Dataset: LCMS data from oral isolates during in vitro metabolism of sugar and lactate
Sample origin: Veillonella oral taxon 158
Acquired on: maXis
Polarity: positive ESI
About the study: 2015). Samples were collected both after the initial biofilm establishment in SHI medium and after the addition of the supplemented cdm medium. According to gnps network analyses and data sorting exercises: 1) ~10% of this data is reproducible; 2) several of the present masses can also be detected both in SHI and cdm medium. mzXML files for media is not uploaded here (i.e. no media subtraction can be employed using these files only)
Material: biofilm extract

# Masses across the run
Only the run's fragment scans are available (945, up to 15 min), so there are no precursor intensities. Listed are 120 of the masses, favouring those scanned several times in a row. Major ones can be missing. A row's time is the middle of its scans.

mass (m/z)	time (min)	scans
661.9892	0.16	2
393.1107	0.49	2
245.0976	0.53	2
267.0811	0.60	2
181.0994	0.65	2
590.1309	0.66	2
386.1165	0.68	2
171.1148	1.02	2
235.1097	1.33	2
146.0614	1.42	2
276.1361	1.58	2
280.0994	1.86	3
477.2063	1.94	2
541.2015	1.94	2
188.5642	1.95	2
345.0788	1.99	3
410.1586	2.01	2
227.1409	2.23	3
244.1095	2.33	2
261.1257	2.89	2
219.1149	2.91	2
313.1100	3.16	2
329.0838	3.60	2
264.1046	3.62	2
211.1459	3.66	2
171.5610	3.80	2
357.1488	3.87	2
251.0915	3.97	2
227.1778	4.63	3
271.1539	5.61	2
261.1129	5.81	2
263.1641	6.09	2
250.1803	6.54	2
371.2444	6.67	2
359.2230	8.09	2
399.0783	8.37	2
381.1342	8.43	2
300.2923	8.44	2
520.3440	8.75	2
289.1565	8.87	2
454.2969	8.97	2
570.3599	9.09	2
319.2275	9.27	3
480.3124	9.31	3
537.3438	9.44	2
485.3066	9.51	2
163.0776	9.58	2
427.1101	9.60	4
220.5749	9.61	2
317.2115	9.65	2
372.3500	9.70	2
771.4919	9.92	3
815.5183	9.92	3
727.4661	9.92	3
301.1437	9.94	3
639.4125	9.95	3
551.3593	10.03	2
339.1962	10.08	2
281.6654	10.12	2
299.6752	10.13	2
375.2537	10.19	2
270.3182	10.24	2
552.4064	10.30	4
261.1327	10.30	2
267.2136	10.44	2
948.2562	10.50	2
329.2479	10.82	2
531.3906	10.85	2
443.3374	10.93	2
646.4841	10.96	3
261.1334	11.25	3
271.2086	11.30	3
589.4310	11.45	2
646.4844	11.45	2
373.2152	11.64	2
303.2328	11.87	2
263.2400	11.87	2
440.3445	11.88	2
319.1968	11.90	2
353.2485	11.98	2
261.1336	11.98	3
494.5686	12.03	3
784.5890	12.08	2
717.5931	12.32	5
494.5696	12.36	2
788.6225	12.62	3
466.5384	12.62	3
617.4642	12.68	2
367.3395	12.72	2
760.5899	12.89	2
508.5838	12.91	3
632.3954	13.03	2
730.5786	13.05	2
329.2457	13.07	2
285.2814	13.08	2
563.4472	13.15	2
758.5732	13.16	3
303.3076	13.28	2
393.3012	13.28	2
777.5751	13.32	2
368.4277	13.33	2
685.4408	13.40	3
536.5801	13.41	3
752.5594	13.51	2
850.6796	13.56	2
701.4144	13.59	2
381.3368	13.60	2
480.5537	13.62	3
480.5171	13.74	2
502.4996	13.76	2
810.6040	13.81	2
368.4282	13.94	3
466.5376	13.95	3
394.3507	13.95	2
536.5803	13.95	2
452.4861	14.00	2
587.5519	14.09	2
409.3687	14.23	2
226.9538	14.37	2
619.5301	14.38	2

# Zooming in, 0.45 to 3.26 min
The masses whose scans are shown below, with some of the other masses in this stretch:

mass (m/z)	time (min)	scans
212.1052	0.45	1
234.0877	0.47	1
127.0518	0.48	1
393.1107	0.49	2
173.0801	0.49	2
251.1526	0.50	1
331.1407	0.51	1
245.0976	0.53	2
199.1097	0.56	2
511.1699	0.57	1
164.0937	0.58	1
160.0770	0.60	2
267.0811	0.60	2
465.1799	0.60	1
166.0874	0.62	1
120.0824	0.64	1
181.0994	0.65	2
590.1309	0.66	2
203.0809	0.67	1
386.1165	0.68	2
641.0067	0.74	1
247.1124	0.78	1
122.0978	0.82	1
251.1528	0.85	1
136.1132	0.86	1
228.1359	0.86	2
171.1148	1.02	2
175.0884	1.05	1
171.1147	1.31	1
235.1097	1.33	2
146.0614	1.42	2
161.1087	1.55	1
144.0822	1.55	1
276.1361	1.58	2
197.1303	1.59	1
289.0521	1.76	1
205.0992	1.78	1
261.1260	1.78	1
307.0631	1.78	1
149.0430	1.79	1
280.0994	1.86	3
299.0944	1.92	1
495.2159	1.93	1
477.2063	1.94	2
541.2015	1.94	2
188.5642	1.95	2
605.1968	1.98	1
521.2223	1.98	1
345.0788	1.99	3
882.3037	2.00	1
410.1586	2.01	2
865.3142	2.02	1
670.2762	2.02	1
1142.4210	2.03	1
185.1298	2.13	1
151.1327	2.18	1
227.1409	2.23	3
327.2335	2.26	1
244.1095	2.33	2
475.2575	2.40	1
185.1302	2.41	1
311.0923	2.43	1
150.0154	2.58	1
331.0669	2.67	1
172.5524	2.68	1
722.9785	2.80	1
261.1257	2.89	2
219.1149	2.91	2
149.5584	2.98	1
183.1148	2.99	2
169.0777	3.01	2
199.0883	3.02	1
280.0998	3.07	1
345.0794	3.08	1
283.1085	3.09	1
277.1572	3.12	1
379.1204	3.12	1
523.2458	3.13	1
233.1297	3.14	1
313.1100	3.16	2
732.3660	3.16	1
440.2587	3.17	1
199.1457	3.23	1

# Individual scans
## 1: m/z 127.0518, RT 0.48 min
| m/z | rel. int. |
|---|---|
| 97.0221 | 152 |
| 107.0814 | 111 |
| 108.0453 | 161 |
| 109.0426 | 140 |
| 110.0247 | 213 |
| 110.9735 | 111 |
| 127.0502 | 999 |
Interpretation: Composition C5H7N2O2+; not identified further. This scan alone may not settle the call.

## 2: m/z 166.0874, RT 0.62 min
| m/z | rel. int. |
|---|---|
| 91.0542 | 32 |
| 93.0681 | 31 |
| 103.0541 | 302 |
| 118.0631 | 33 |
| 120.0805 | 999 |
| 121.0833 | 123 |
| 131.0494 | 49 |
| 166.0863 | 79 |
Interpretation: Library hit: Phenylalanine; C9H11NO2; [M+H]+; NC(Cc1ccccc1)C(=O)O.
Annotated peaks:
91.0542 C7H7+ (loss of C2H5NO2)
93.0681 C7H9+ (loss of C2H3NO2)
103.0541 C8H7+ (loss of CH5NO2)
120.0805 C8H10N+ (loss of CH2O2)
131.0494 C9H7O+ (loss of H2O + NH3)
166.0863 C9H12NO2+ (precursor)

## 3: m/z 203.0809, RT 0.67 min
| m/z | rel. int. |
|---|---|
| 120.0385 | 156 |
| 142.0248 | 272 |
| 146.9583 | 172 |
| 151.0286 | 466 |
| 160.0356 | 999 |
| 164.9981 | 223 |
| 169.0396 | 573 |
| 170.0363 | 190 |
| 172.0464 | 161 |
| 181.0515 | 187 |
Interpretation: Ion formula probably C9H12N2NaO2+. Another ion of the same compound would help confirm this. Much of the strong signal is not assigned to this ion.

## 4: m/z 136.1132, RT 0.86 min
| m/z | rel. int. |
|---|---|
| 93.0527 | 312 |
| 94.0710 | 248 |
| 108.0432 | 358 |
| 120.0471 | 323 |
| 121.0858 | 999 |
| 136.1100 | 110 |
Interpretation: Ion formula probably C9H14N+. Much of the strong signal is not assigned to this ion.

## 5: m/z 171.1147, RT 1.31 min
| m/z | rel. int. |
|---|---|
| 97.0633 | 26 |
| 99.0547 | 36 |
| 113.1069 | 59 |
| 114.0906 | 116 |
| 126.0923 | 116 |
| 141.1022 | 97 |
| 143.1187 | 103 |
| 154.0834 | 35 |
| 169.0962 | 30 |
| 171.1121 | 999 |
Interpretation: Ion C8H15N2O2+, likely [M+H]+ of C8H14N2O2; structure open.
Annotated peaks:
97.0633 C6H9O+ (loss of C2H6N2O)
99.0547 C4H7N2O+ (loss of C4H8O)
113.1069 C6H13N2+ (loss of C2H2O2)
114.0906 C6H12NO+ (loss of C2H3NO)
126.0923 C7H12NO+ (loss of CH3NO)
141.1022 C7H13N2O+ (loss of CH2O)
143.1187 C7H15N2O+ (loss of CO)
171.1121 C8H15N2O2+ (precursor)

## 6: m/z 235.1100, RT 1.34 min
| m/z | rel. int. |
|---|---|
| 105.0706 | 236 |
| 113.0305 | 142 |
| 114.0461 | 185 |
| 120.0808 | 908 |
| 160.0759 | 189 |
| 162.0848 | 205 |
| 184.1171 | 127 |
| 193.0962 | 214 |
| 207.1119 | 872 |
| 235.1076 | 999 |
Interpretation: Ion formula probably C12H15N2O3+.
Annotated peaks:
105.0706 C8H9+
120.0808 C8H10N+
160.0759 C10H10NO+ (loss of C2H5NO2)
193.0962 C10H13N2O2+ (loss of C2H2O)
207.1119 C11H15N2O2+ (loss of CO)
235.1076 C12H15N2O3+ (precursor)
Chance of each structure for C12H14N2O3 [M+H]+:
CYCLO(-PHE-SER), O=C1NC(Cc2ccccc2)C(=O)NC1CO 0.10
none of these 0.90

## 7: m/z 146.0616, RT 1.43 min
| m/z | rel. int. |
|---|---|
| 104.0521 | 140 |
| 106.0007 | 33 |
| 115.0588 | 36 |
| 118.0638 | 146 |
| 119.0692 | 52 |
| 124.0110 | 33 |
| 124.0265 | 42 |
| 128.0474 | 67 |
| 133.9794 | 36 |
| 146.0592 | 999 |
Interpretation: Ion formula probably C9H8NO+.

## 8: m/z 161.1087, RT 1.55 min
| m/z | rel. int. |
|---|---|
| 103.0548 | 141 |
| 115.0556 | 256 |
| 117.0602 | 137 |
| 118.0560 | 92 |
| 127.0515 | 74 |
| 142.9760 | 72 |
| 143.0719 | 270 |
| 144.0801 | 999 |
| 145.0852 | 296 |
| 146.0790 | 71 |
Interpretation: Likely Tryptamine, NCCc1c[nH]c2ccccc12 (C10H12N2, [M+H]+).
Annotated peaks:
103.0548 C8H7+ (loss of C2H6N2)
115.0556 C9H7+ (loss of CH6N2)
144.0801 C10H10N+ (loss of NH3)
Chance of each structure for C10H12N2 [M+H]+:
Tryptamine, NCCc1c[nH]c2ccccc12 0.77
none of these 0.23

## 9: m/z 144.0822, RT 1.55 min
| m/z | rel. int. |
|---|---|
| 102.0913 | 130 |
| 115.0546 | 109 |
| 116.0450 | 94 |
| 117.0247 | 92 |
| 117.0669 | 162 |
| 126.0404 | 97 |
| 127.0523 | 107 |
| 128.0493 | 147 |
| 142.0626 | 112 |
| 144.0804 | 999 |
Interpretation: Appears at about the same time as scan 8, and together they fit one molecule, C10H12N2, as [M+H]+ there and [M+H-NH3]+ here. That would make the ion C10H10N+.

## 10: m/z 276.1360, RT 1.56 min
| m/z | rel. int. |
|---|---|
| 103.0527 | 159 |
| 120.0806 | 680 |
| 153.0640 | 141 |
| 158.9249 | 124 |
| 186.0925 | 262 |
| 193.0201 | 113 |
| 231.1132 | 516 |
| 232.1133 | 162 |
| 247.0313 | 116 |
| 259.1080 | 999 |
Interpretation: Tentatively Cyclo(S-Phe-S-Gln), NC(=O)CCC1NC(=O)C(Cc2ccccc2)NC1=O or a related isomer (C14H17N3O3, [M+H]+). This scan alone may not settle the call.
Annotated peaks:
103.0527 C8H7+
120.0806 C8H10N+
153.0640 C7H9N2O2+
186.0925 C12H12NO+ (loss of C2H6N2O2)
231.1132 C13H15N2O2+ (loss of CH3NO)
259.1080 C14H15N2O3+ (loss of NH3)

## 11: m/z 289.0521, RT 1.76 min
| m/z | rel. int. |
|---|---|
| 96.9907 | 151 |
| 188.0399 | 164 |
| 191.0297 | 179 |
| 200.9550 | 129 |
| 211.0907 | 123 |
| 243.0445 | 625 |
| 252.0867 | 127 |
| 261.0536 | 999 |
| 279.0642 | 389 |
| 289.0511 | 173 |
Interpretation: Precursor loses CO to 261.0536, CH2O2 to 243.0445.

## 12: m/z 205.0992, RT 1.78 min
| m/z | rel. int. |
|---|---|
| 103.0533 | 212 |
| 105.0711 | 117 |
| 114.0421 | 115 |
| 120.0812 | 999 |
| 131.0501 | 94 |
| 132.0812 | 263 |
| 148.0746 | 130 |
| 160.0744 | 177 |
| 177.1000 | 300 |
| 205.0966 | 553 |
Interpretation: Tentatively O=C1CNC(=O)C(Cc2ccccc2)N1 or a related isomer (C11H12N2O2, [M+H]+). Class: Carboxylic acids and derivatives.
Annotated peaks:
103.0533 C8H7+
105.0711 C8H9+
120.0812 C8H10N+ (loss of C3H3NO2)
131.0501 C9H7O+ (loss of C2H6N2O)
132.0812 C9H10N+ (loss of C2H3NO2)
148.0746 C9H10NO+ (loss of C2H3NO)
160.0744 C10H10NO+ (loss of CH3NO)
177.1000 C10H13N2O+ (loss of CO)
205.0966 C11H13N2O2+ (precursor)

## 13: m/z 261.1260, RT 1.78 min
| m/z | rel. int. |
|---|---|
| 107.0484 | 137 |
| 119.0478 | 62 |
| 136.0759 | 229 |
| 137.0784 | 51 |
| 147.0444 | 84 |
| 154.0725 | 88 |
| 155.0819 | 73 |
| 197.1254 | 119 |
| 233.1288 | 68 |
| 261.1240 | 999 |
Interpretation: Tentatively cyclo(tyrosyl-prolyl), O=C1NC(Cc2ccc(O)cc2)C(=O)N2CCCC12 or a related isomer (C14H16N2O3, [M+H]+). Class: Carboxylic acids and derivatives.
Annotated peaks:
107.0484 C7H7O+
119.0478 C8H7O+
136.0759 C8H10NO+
147.0444 C9H7O2+
155.0819 C7H11N2O2+
233.1288 C13H17N2O2+ (loss of CO)

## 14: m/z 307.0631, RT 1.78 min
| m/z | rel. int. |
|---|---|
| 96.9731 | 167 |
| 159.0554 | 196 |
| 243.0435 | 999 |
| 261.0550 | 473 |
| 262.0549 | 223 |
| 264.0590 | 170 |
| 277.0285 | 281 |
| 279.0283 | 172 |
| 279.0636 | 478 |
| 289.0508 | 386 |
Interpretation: Precursor loses H2O to 289.0508, C2H4 to 279.0283, CH2O2 to 261.0550, CH2O2 + H2O to 243.0435.

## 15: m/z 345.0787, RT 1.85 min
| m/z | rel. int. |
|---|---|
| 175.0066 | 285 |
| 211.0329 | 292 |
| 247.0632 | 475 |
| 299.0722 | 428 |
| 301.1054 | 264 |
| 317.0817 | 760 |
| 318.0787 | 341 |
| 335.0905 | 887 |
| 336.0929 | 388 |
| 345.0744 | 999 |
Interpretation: Precursor loses CO to 317.0817, CH2O2 to 299.0722.

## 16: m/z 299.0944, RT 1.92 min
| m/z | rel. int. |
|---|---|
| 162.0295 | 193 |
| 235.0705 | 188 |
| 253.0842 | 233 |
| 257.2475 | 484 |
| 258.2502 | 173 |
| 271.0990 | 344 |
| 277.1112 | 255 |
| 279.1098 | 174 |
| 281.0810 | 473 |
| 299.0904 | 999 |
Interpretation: Ion formula probably C17H15O5+. This scan alone may not settle the call.

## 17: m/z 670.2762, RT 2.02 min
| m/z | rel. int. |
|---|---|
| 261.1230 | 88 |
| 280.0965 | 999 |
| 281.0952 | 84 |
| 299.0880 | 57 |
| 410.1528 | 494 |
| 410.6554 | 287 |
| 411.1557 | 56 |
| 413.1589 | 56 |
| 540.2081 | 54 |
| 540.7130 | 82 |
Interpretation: Candidate ion formulas, none certain: C31H44NO15+ 0.10.

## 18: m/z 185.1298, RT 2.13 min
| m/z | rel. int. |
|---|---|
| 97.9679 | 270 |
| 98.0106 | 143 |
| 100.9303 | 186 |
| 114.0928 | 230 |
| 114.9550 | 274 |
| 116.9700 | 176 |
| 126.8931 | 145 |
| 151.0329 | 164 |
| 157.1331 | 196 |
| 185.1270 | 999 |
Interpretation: Precursor loses CO to 157.1331. Low-mass fragments fit 114.0928 C6H12NO+.

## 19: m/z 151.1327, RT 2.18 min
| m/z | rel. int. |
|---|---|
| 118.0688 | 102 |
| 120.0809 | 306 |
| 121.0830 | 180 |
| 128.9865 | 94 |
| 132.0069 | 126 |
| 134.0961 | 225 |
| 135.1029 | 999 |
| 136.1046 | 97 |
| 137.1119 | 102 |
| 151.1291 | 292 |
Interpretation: No confident match or formula.

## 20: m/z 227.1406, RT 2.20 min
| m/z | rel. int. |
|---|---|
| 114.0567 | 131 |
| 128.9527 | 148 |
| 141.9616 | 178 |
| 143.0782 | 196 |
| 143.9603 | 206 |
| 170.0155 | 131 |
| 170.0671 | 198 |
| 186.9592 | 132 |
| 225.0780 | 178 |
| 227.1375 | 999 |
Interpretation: Ion formula probably C11H19N2O3+. This scan alone may not settle the call. Much of the strong signal is not assigned to this ion.

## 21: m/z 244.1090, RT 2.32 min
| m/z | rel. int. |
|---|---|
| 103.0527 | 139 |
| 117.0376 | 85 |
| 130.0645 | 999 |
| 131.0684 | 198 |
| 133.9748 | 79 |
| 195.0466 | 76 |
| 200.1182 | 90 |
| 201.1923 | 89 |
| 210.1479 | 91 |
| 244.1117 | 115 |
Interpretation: Ion C13H14N3O2+, likely [M+H]+ of C13H13N3O2; structure open.
Annotated peaks:
103.0527 C8H7+
130.0645 C9H8N+
200.1182 C12H14N3+ (loss of CO2)

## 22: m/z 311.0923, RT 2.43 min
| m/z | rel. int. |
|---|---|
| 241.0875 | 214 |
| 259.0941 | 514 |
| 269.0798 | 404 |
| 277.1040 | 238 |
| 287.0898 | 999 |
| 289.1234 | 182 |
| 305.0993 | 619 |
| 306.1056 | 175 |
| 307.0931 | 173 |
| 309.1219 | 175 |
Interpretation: Ion formula probably C18H15O5+. Much of the strong signal is not assigned to this ion.

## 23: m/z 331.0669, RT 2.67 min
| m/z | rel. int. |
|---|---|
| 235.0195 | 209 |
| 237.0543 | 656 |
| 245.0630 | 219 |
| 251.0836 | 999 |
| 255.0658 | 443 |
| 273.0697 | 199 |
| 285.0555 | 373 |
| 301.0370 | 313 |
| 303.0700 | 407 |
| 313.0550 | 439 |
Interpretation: Ion formula probably C17H13ClFN2O2+. This scan alone may not settle the call.
Annotated peaks:
255.0658 C15H12ClN2+ (loss of C2HFO2)
303.0700 C16H13ClFN2O+ (loss of CO)
313.0550 C17H11ClFN2O+ (loss of H2O)

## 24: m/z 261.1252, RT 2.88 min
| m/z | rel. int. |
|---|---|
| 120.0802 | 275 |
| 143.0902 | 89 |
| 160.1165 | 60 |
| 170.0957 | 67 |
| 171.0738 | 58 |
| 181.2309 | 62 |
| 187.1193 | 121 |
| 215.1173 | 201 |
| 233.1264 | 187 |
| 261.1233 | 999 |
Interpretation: Ion C14H17N2O3+, likely [M+H]+ of C14H16N2O3; structure open.

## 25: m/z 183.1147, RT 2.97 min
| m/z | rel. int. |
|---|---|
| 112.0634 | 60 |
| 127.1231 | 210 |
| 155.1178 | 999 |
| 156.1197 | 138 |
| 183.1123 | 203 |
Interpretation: Composition C9H15N2O2+; not identified further.
Annotated peaks:
127.1231 C7H15N2+ (loss of C2O2)
155.1178 C8H15N2O+ (loss of CO)
183.1123 C9H15N2O2+ (precursor)

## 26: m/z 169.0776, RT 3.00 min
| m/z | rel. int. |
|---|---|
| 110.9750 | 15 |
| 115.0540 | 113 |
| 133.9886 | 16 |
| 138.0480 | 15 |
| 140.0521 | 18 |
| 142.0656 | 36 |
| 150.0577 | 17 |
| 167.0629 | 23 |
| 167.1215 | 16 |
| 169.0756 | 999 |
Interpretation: Ion C11H9N2+, likely [M+H]+ of C11H8N2; structure open.

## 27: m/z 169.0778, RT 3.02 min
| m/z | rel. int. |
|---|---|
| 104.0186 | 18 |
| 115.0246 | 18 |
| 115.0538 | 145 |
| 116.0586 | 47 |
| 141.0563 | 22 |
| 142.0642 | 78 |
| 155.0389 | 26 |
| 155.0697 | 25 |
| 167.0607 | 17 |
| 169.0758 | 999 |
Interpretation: Ion C11H9N2+, likely [M+H]+ of C11H8N2; structure open.
Annotated peaks:
115.0538 C9H7+ (loss of C2H2N2)
142.0642 C10H8N+ (loss of HCN)
169.0758 C11H9N2+ (precursor)

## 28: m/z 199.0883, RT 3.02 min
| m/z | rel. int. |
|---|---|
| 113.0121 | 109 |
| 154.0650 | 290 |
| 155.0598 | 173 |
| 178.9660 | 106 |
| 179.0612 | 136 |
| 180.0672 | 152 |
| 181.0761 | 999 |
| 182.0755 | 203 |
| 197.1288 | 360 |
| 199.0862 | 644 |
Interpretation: Ion formula probably C12H11N2O+.
Annotated peaks:
154.0650 C11H8N+ (loss of CH3NO)
155.0598 C10H7N2+ (loss of C2H4O)
181.0761 C12H9N2+ (loss of H2O)
199.0862 C12H11N2O+ (precursor)
Chance of each structure for C12H10N2O [M+H]+:
2-hydroxy-1-methylpyrido[3,4-b]indole, Cc1c2nc3ccccc3c-2ccn1O 0.04
OCc1nc2ccccc2c2cc[nH]c12 (in silico) 0.03
4-Nitrosodiphenylamine, O=Nc1ccc(Nc2ccccc2)cc1 0.03
none of these 0.90

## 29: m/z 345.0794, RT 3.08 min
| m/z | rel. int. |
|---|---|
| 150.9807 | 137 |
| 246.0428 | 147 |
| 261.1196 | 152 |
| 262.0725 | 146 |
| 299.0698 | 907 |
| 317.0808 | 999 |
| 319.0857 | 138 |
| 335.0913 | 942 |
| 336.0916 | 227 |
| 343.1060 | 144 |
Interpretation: Precursor loses CO to 317.0808, CH2O2 to 299.0698.

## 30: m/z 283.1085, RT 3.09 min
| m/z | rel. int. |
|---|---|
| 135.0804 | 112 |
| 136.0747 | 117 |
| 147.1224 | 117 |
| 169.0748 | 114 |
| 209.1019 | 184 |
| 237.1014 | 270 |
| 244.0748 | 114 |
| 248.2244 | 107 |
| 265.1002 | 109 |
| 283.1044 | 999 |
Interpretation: Ion C16H15N2O3+, likely [M+H]+ of C16H14N2O3; structure open.

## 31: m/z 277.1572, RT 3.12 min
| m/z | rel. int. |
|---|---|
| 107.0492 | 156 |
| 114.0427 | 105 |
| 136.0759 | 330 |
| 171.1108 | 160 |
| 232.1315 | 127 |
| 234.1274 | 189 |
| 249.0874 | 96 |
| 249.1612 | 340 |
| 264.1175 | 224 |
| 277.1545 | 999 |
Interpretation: Ion formula probably C15H21N2O3+.

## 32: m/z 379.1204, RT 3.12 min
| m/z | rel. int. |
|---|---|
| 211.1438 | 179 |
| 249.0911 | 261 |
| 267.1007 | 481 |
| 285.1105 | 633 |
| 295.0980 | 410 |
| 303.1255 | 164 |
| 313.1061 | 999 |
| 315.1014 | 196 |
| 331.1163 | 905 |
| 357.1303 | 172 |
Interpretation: Precursor loses CH4S to 331.1163, CH2O2 + H2O to 315.1014.

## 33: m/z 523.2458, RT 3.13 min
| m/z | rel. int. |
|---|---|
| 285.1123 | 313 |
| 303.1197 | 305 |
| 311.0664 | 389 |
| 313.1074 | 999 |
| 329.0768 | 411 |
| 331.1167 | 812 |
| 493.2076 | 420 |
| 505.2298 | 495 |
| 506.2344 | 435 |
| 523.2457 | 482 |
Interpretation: Precursor loses H2O to 505.2298.

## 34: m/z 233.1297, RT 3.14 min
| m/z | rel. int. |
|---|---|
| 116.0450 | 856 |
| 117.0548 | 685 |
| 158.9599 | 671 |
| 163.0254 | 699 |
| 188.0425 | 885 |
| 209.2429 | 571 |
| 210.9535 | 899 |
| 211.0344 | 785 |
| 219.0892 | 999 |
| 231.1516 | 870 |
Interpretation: Ion formula probably C11H18N2NaO2+. Another ion of the same compound would help confirm this.

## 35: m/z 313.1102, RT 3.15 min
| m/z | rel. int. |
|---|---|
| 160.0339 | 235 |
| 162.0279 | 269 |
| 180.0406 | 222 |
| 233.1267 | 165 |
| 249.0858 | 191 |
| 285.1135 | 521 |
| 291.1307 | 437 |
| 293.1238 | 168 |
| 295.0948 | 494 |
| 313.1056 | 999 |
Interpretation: Ion formula probably C18H17O5+. Much of the strong signal is not assigned to this ion.

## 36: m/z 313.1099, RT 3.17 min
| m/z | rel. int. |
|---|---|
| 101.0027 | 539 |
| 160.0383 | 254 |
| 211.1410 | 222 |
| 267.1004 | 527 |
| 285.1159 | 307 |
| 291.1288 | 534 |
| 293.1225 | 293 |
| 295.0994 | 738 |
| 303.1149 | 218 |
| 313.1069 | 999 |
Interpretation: Ion formula probably C18H17O5+. This scan alone may not settle the call. Much of the strong signal is not assigned to this ion.

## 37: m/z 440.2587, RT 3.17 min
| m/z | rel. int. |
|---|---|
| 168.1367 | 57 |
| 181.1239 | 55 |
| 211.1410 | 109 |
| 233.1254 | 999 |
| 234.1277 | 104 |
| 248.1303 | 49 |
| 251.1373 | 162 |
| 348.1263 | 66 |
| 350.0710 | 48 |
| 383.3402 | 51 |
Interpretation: Candidate ion formulas, none certain: C23H39NO5P+ 0.23.

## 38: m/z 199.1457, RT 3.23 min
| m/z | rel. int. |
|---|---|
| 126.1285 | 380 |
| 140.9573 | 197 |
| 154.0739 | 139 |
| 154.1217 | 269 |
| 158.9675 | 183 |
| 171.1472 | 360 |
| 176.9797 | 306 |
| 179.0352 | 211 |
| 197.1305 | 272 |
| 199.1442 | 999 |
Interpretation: Precursor loses CH3NO to 154.1217. Low-mass fragments fit 126.1285 C8H16N+.

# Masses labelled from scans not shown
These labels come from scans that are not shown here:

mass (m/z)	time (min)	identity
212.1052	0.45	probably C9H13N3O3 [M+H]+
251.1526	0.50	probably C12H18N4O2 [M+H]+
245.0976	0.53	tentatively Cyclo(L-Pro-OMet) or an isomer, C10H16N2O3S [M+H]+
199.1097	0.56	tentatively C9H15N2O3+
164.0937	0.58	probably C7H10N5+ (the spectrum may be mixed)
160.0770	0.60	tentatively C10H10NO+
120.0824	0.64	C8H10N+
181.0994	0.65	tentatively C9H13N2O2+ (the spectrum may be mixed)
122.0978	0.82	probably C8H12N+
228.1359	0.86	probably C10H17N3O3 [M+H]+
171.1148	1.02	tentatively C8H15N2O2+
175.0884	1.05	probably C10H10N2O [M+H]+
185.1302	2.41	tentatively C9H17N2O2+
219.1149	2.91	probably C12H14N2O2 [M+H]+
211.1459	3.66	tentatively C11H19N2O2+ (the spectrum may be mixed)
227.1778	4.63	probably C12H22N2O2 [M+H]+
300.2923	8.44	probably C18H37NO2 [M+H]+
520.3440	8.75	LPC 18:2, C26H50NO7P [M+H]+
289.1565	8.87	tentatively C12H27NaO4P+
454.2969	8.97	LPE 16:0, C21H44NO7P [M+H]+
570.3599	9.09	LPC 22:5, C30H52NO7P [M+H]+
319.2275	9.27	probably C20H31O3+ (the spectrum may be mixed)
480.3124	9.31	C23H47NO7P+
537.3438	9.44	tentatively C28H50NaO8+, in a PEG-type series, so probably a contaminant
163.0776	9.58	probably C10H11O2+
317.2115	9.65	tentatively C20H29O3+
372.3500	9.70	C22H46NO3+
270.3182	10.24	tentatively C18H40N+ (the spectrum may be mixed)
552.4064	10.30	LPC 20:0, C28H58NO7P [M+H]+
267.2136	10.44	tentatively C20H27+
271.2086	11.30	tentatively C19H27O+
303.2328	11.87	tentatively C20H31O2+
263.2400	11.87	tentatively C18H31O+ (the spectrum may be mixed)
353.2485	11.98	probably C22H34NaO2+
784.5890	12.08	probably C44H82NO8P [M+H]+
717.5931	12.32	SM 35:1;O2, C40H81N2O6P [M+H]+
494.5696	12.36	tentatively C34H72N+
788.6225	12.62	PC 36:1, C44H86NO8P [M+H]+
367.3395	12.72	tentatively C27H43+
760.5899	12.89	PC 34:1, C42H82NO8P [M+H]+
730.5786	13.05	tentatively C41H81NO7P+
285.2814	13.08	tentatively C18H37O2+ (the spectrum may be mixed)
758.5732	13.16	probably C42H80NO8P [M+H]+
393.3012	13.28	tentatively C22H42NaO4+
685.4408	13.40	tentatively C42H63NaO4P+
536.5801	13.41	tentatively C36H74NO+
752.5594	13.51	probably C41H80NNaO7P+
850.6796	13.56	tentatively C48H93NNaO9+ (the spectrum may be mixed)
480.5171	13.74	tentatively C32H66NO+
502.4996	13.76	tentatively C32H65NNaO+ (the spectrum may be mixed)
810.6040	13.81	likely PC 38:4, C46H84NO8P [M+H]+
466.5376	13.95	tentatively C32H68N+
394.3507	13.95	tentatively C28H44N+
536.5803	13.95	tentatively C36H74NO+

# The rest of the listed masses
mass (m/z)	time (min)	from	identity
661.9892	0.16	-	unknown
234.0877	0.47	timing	probably [M+Na]+ of the molecule that gives 212.1052 (C9H13N3O3)
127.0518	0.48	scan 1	probably C5H7N2O2+
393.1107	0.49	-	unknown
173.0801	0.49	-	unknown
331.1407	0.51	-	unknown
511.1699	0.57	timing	probably [2M+Na]+ of the molecule that gives 245.0976 (tentatively Cyclo(L-Pro-OMet) or an isomer)
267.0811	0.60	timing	probably [M+Na]+ of the molecule that gives 245.0976 (tentatively Cyclo(L-Pro-OMet) or an isomer)
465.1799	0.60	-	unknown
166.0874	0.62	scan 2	putatively Phenylalanine, C9H11NO2 [M+H]+
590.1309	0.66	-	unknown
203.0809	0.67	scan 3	tentatively C9H12N2NaO2+ (the spectrum may be mixed)
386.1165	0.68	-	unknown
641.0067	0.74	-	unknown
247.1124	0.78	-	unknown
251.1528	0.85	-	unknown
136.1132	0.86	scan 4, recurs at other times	tentatively C9H14N+ (the spectrum may be mixed) (perhaps background, or a peak's tail)
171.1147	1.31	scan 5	probably C8H14N2O2 [M+H]+
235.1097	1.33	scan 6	tentatively C12H15N2O3+
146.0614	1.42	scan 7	tentatively C9H8NO+
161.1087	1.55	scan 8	likely Tryptamine, C10H12N2 [M+H]+
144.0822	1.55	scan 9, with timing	probably [M+H-NH3]+ of the molecule that gives 161.1087 (likely Tryptamine)
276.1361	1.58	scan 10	tentatively Cyclo(S-Phe-S-Gln) or an isomer, C14H17N3O3 [M+H]+
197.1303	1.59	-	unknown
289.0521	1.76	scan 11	unknown
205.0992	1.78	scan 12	tentatively O=C1CNC(=O)C(Cc2ccccc2)N1 or an isomer, C11H12N2O2 [M+H]+
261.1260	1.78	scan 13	tentatively cyclo(tyrosyl-prolyl) or an isomer, C14H16N2O3 [M+H]+
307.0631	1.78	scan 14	unknown
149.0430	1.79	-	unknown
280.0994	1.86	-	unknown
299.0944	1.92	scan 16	tentatively C17H15O5+
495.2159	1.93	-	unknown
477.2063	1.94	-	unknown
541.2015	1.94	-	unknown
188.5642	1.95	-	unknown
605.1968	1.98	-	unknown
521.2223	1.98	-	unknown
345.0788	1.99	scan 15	unknown
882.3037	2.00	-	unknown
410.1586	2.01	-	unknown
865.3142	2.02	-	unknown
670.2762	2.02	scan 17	unknown
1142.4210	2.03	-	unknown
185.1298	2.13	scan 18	unknown
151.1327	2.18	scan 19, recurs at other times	unknown (perhaps background, or a peak's tail)
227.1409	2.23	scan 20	tentatively C11H19N2O3+ (the spectrum may be mixed)
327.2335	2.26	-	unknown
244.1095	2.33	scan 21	probably C13H13N3O2 [M+H]+
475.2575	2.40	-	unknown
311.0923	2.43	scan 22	tentatively C18H15O5+ (the spectrum may be mixed)
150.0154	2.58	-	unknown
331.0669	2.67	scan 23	tentatively C17H13ClFN2O2+
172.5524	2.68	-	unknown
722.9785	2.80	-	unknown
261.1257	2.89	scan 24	probably C14H16N2O3 [M+H]+
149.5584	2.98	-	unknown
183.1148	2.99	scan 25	C9H15N2O2+
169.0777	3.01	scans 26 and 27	probably C11H8N2 [M+H]+
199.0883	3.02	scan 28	tentatively C12H11N2O+
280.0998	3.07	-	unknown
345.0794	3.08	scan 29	unknown
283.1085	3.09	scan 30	probably C16H14N2O3 [M+H]+
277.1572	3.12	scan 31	tentatively C15H21N2O3+
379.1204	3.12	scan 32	unknown
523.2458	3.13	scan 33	unknown
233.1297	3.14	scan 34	tentatively C11H18N2NaO2+
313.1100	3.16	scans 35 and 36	tentatively C18H17O5+ (the spectrum may be mixed)
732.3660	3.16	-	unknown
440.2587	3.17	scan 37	unknown
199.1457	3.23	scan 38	unknown
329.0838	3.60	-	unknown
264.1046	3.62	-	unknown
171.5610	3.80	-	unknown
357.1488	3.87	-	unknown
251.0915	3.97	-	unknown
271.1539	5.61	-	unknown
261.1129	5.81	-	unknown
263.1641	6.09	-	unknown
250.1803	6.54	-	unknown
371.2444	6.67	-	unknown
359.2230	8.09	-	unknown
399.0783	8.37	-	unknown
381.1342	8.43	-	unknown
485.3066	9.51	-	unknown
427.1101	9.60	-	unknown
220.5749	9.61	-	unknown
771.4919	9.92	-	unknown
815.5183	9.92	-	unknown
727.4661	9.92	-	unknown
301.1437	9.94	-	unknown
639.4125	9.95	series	probably a PEG-type polymer or detergent, one of a series 44.026 Da apart in neutral mass
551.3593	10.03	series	probably a PEG-type polymer or detergent, one of a series 44.026 Da apart in neutral mass
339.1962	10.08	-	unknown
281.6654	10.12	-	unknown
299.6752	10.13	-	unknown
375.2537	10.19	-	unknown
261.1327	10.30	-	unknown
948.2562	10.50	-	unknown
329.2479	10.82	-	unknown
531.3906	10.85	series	probably a PEG-type polymer or detergent, one of a series 44.026 Da apart in neutral mass
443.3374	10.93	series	probably a PEG-type polymer or detergent, one of a series 44.026 Da apart in neutral mass
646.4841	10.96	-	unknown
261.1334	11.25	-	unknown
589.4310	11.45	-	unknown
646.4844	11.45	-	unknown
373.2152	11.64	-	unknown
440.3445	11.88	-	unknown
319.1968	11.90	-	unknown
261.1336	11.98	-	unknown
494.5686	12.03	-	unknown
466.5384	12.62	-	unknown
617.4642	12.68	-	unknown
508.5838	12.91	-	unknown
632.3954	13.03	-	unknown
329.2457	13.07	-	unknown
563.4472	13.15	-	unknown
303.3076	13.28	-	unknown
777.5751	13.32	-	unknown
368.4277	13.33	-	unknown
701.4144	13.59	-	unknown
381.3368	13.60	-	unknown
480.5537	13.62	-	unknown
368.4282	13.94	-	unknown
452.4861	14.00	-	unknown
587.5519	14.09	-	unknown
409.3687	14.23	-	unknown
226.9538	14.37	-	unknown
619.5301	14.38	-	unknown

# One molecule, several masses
- At 0.45 min, 2 masses probably come from one molecule, C9H13N3O3: 212.1052 [M+H]+ and 234.0877 [M+Na]+.
- At 0.53 min, 3 masses probably come from one molecule, tentatively Cyclo(L-Pro-OMet) or an isomer (C10H16N2O3S): 245.0976 [M+H]+, 267.0811 [M+Na]+ and 511.1699 [2M+Na]+.
- At 1.55 min, 2 masses probably come from one molecule, likely Tryptamine (C10H12N2): 161.1087 [M+H]+ and 144.0822 [M+H-NH3]+.